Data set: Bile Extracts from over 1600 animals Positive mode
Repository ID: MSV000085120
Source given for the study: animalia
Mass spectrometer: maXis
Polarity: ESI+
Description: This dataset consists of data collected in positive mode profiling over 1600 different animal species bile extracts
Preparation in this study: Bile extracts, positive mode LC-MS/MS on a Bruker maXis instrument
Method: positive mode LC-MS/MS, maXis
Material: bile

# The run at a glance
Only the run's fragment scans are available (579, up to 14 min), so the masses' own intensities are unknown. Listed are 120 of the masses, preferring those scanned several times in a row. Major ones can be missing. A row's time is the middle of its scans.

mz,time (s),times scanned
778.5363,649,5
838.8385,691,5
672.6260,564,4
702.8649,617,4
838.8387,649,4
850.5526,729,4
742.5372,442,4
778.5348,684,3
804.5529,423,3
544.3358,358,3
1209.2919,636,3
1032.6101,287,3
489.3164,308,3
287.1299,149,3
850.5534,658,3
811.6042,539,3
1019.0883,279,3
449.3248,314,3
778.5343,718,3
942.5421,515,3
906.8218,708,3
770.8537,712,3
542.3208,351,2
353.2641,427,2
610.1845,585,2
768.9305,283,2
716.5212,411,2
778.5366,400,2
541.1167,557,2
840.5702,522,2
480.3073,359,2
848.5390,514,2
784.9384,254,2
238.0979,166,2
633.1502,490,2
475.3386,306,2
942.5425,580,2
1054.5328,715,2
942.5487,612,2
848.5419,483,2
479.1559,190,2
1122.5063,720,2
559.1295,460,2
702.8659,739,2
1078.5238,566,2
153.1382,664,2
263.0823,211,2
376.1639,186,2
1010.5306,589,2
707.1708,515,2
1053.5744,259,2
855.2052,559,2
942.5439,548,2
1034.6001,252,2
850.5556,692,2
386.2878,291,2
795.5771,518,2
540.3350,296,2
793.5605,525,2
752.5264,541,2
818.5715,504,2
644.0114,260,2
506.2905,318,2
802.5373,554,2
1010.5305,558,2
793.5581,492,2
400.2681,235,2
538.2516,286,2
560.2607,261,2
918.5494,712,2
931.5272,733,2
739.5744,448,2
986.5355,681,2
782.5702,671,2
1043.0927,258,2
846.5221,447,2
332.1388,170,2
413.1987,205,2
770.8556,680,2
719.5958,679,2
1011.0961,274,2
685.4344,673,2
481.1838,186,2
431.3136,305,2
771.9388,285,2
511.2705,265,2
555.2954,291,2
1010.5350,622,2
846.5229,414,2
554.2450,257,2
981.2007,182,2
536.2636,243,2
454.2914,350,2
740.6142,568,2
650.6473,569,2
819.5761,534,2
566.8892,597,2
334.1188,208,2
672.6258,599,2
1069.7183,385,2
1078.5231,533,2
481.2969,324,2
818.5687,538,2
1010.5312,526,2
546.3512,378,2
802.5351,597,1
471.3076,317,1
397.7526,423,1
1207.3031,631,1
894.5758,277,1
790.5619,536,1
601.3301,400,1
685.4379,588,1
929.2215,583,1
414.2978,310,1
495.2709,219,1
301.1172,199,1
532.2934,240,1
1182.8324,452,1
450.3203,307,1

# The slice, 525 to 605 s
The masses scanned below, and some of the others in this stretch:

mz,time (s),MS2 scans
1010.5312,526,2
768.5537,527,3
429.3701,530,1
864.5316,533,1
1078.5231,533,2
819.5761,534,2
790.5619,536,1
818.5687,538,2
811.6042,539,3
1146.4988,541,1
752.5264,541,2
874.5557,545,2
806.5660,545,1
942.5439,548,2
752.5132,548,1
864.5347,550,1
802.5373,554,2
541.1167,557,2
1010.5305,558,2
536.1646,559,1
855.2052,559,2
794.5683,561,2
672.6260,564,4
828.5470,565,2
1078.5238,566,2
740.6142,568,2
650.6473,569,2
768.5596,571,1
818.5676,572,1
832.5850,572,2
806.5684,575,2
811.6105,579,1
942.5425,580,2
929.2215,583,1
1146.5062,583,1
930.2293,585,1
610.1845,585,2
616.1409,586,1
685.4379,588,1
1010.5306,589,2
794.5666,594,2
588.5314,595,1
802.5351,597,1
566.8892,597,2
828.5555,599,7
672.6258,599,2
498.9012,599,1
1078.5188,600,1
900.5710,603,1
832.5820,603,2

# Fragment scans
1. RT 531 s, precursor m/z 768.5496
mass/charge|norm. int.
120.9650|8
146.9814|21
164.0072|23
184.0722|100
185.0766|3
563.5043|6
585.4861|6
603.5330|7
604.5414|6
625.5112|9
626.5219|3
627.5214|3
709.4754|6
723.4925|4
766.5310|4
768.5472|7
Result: Tentative composition C43H79NO8P+.
Annotated peaks: 768.5472 precursor | 723.4925 C41H72O8P+ (C2H7N lost) | 709.4754 C40H70O8P+ (C3H9N lost) | 603.5330 C39H71O4+ | 585.4861 C38H65O4+ | 563.5043 C36H67O4+ | 184.0722 C5H15NO4P+

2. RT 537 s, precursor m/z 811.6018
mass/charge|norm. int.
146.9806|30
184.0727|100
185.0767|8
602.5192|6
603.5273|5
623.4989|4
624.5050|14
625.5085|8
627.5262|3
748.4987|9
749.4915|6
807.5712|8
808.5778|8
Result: A weak lead: PC 38:4, C46H84NO8P, [M+H]+. What was isolated is the M+1 isotope of that ion. (p = 0.62)

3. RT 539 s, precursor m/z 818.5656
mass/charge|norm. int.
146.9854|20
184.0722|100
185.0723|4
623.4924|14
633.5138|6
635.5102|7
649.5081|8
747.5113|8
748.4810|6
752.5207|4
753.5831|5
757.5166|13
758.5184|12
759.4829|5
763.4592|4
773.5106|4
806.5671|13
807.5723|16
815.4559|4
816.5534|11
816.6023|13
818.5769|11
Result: C47H81NO8P+; most likely C47H82NO9P as [M+H-H2O]+. No structure assigned. (p = 0.76).
Annotated peaks: 773.5106 C45H74O8P+ (C2H7N lost) | 757.5166 C45H74O7P+ (C2H7NO lost) | 752.5207 C42H75NO8P+ (C5H6 lost) | 748.4810 C42H71NO8P+ (C5H10 lost) | 747.5113 C47H72O5P+ | 184.0722 C5H15NO4P+

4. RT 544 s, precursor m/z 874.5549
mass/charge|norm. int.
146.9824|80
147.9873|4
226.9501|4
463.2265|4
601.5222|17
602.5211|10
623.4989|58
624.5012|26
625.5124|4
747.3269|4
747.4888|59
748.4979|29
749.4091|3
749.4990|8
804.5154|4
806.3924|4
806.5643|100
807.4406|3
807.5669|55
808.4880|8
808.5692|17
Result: Tentative composition C47H82NNaO10P+. Another ion of the same compound would help confirm this. (p = 0.65).
Annotated peaks: 601.5222 C39H69O4+

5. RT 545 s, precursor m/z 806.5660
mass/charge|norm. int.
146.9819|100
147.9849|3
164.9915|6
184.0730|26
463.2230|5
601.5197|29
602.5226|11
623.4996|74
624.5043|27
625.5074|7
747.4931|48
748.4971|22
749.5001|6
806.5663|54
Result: Tentative composition C44H82NNaO8P+. (p = 0.74). Likely class: Glycerophospholipids.
Annotated peaks: 806.5663 precursor | 747.4931 C41H73NaO8P+ (C3H9N lost) | 463.2230 C23H37NaO6P+ | 164.9915 C2H7NaO5P+

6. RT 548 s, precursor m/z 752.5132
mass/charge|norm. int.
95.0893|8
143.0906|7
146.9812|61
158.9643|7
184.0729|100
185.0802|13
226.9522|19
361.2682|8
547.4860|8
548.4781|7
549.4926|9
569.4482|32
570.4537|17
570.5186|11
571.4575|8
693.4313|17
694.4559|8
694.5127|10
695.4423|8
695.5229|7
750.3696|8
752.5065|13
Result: A weak lead: PC 34:5, C42H74NO8P, [M+H]+. This scan alone may not settle the call. (p = 0.57).
Annotated peaks: 694.5127 C40H73NO6P+ (C2H2O2 lost) | 185.0802 C9H13O4+ | 184.0729 C5H15NO4P+

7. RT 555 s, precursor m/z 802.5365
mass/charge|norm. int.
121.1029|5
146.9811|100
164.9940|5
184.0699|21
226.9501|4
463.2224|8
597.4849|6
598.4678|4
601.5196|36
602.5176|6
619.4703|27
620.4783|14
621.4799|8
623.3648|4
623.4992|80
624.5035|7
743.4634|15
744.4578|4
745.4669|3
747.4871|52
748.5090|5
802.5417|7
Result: C44H78NNaO8P+; most likely C44H78NO8P as [M+Na]+. No structure assigned. (p = 0.88). Likely class: Glycerophospholipids. This scan alone may not settle the call.
Annotated peaks: 802.5417 precursor | 743.4634 C41H69NaO8P+ (C3H9N lost) | 146.9811 C2H5NaO4P+

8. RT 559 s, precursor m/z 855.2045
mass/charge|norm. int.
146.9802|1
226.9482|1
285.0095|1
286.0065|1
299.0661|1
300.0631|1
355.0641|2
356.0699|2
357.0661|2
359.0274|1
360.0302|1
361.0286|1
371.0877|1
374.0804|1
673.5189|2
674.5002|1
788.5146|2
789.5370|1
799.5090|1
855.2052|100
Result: Tentative composition C42H40NaO18+. This scan alone may not settle the call. (p = 0.71).
Annotated peaks: 855.2052 precursor | 285.0095 C7H9O12+

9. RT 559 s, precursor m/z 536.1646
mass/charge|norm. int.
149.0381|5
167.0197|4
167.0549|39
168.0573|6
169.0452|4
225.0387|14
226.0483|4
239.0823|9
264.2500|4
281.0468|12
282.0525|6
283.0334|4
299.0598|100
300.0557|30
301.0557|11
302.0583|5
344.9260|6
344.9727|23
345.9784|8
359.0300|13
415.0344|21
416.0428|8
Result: Reads as siloxane background ion. (p = 0.95)

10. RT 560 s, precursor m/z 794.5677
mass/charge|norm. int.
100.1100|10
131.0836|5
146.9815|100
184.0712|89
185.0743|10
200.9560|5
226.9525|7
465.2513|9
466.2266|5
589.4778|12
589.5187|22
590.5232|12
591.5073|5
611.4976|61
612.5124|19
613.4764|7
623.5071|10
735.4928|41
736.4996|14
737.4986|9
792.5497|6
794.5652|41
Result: Tentative composition C45H81NO8P+. (p = 0.75). Likely class: Glycerophospholipids. This scan alone may not settle the call.
Annotated peaks: 794.5652 precursor | 735.4928 C42H72O8P+ (C3H9N lost) | 623.5071 C41H67O4+ | 589.5187 C38H69O4+ | 184.0712 C5H15NO4P+ | 131.0836 C10H11+

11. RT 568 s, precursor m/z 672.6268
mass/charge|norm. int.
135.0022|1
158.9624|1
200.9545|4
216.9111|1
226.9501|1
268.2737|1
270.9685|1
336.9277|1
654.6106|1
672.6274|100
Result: Tentative composition C42H83NNaO3+. Another ion of the same compound would help confirm this.

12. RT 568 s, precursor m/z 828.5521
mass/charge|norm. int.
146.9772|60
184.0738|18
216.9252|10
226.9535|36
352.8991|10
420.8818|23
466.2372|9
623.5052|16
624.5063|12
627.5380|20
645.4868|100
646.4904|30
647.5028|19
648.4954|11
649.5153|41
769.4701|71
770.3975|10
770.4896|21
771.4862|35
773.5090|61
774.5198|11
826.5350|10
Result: A weak lead: PC O-38:7;O, C46H80NO8P, [M+Na]+. (p = 0.59).
Annotated peaks: 771.4862 C43H73NaO8P+ (C3H7N lost) | 769.4701 C43H71NaO8P+ (C3H9N lost)

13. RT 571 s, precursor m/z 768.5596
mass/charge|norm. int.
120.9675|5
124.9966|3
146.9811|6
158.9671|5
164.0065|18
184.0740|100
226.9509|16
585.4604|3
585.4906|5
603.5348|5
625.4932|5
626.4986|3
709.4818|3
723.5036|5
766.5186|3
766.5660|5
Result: Tentative composition C43H79NO8P+.
Annotated peaks: 625.4932 C37H70O5P+ | 603.5348 C39H71O4+ | 585.4906 C38H65O4+ | 158.9671 CH4O7P+ | 120.9675 C2H2O4P+

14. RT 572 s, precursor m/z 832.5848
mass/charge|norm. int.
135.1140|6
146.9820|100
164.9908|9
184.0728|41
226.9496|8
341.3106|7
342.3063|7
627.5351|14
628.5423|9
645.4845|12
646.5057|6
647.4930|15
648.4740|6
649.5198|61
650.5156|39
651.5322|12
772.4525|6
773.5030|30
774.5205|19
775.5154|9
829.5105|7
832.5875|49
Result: Tentative composition C46H84NNaO8P+. (p = 0.77). Likely class: Glycerophospholipids.
Annotated peaks: 832.5875 precursor | 775.5154 C43H77NaO8P+ (C3H7N lost) | 773.5030 C43H75NaO8P+ (C3H9N lost) | 164.9908 C2H7NaO5P+

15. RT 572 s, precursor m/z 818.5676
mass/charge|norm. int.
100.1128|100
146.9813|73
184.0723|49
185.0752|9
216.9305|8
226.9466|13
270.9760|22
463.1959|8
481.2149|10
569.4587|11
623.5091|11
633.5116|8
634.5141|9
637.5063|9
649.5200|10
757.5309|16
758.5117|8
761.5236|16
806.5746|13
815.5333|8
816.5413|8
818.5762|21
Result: Tentative composition C45H82NNaO8P+. Another ion of the same compound would help confirm this. (p = 0.64).
Annotated peaks: 758.5117 C42H74NNaO7P+ (C3H8O lost) | 569.4587 C37H61O4+ | 146.9813 C2H5NaO4P+ | 100.1128 C6H14N+

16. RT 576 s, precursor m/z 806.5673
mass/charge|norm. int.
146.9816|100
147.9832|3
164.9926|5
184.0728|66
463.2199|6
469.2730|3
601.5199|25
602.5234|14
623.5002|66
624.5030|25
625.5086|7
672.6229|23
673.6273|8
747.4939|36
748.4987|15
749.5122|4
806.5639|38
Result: The ion is C46H81NO8P+. (p = 0.95). Likely class: Glycerophospholipids.
Annotated peaks: 806.5639 precursor | 749.5122 C43H74O8P+ (C3H7N lost) | 747.4939 C43H72O8P+ (C3H9N lost) | 601.5199 C39H69O4+ | 463.2199 C25H36O6P+ | 184.0728 C5H15NO4P+ | 164.9926 C4H6O5P+

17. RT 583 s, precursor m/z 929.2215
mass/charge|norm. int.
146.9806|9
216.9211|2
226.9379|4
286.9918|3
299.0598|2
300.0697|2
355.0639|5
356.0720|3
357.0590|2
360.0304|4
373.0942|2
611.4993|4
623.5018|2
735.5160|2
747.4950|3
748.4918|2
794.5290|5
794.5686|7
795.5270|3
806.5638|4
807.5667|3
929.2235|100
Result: Reads as siloxane background ion. This scan alone may not settle the call. (p = 0.93)

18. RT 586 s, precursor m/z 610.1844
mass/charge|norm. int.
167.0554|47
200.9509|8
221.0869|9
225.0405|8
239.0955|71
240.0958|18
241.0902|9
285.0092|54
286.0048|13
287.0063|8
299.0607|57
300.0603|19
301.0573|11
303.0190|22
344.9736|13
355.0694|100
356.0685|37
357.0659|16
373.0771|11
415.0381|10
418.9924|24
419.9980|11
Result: Reads as siloxane background ion. This scan alone may not settle the call. (p = 0.93)

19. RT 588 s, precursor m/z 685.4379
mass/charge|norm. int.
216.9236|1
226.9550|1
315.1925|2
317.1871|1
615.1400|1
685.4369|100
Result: The ion is C42H63NaO4P+. Another ion of the same compound would help confirm this.

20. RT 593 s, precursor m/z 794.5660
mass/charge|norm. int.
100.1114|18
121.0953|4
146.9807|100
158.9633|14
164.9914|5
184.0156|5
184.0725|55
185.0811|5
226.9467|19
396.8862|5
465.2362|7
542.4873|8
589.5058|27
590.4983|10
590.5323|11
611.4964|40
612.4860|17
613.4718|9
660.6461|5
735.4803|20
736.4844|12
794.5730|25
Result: Tentative composition C45H81NO8P+. (p = 0.76). Likely class: Glycerophospholipids.
Annotated peaks: 794.5730 precursor | 736.4844 C41H71NO8P+ (C4H10 lost) | 465.2362 C25H38O6P+ | 185.0811 C9H13O4+ | 184.0725 C5H15NO4P+ | 184.0156 C7H7NO3P+ | 100.1114 C6H14N+

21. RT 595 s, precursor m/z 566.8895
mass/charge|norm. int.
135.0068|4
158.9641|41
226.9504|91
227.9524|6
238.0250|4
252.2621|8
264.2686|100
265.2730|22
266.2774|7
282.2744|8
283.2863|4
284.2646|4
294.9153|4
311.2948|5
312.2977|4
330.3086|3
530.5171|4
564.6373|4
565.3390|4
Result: Reads as salt cluster ion. This scan alone may not settle the call. (p = 0.72)

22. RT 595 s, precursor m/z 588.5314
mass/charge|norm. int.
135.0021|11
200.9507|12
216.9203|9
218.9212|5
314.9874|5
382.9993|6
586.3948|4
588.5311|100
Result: Tentative composition C38H70NO3+. This scan alone may not settle the call.

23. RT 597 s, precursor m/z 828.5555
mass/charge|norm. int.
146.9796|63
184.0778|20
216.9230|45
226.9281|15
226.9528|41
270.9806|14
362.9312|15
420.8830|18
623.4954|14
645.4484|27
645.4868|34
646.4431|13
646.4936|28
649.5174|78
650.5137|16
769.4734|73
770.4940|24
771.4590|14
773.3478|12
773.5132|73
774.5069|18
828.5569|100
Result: The ion is C46H80NNaO8P+. (p = 0.92). Likely class: Glycerophospholipids. This scan alone may not settle the call.
Annotated peaks: 828.5569 precursor | 769.4734 C43H71NaO8P+ (C3H9N lost)

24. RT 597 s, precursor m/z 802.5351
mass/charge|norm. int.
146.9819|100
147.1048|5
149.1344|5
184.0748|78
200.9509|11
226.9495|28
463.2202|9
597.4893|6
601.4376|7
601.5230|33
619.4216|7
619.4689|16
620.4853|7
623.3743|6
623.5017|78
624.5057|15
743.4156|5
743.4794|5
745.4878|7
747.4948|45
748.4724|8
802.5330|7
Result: Tentative composition C46H77NO8P+. (p = 0.79). Likely class: Glycerophospholipids. This scan alone may not settle the call.
Annotated peaks: 802.5330 precursor | 747.4948 C43H72O8P+ (C3H5N lost) | 623.3743 C34H56O8P+ | 601.4376 C37H62O4P+ | 463.2202 C25H36O6P+ | 184.0748 C12H10NO+

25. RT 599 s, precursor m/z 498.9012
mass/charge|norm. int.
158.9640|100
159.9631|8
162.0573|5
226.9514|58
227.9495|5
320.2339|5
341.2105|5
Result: Reads as salt cluster ion. This scan alone may not settle the call. (p = 0.75)

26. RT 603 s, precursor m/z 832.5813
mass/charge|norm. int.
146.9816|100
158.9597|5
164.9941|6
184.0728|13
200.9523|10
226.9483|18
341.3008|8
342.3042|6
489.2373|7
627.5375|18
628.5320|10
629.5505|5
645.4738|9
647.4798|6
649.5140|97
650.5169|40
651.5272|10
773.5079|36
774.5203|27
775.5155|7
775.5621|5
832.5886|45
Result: Tentative composition C46H84NNaO8P+. (p = 0.77). Likely class: Glycerophospholipids.
Annotated peaks: 832.5886 precursor | 775.5155 C43H77NaO8P+ (C3H7N lost) | 773.5079 C43H75NaO8P+ (C3H9N lost) | 489.2373 C25H39NaO6P+ | 341.3008 C21H41O3+ | 146.9816 C2H5NaO4P+

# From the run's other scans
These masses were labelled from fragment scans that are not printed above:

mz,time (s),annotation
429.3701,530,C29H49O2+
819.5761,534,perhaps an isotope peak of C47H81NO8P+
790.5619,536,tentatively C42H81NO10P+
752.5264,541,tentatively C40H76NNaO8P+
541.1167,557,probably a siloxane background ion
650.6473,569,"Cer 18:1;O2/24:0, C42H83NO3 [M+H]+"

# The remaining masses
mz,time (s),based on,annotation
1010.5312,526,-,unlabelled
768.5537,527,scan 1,tentatively C43H79NO8P+
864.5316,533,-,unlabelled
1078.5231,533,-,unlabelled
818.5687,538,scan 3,probably C47H82NO9P [M+H-H2O]+
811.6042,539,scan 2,perhaps an isotope peak of C46H85NO8P+
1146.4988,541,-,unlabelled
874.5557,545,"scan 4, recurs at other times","tentatively C47H82NNaO10P+ (perhaps background, or a peak's tail)"
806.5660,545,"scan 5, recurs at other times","tentatively C44H82NNaO8P+ (perhaps background, or a peak's tail)"
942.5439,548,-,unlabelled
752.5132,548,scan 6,"tentatively PC 34:5, C42H74NO8P [M+H]+"
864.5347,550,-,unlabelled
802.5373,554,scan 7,probably C44H78NO8P [M+Na]+
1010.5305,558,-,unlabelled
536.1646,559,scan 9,probably a siloxane background ion
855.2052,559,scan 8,tentatively C42H40NaO18+
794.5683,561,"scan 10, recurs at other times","tentatively C45H81NO8P+ (perhaps background, or a peak's tail)"
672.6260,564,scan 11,tentatively C42H83NNaO3+
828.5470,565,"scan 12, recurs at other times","tentatively PC O-38:7;O, C46H80NO8P [M+Na]+ (perhaps background, or a peak's tail)"
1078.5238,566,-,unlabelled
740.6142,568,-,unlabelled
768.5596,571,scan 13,tentatively C43H79NO8P+
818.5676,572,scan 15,tentatively C45H82NNaO8P+
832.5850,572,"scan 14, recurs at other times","tentatively C46H84NNaO8P+ (perhaps background, or a peak's tail)"
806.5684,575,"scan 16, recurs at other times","C46H81NO8P+ (perhaps background, or a peak's tail)"
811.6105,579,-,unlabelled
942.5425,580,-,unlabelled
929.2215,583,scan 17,probably a siloxane background ion
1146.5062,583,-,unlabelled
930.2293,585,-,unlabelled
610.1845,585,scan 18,probably a siloxane background ion
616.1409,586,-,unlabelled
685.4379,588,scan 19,probably C42H63NaO4P+
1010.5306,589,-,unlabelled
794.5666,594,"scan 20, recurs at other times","tentatively C45H81NO8P+ (perhaps background, or a peak's tail)"
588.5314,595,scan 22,tentatively C38H70NO3+
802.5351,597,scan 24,tentatively C46H77NO8P+
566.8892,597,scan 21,probably a salt cluster ion
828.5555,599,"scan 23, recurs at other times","probably C46H80NNaO8P+ (perhaps background, or a peak's tail)"
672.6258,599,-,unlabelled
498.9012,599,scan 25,probably a salt cluster ion
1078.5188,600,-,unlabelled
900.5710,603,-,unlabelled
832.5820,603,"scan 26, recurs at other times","tentatively C46H84NNaO8P+ (perhaps background, or a peak's tail)"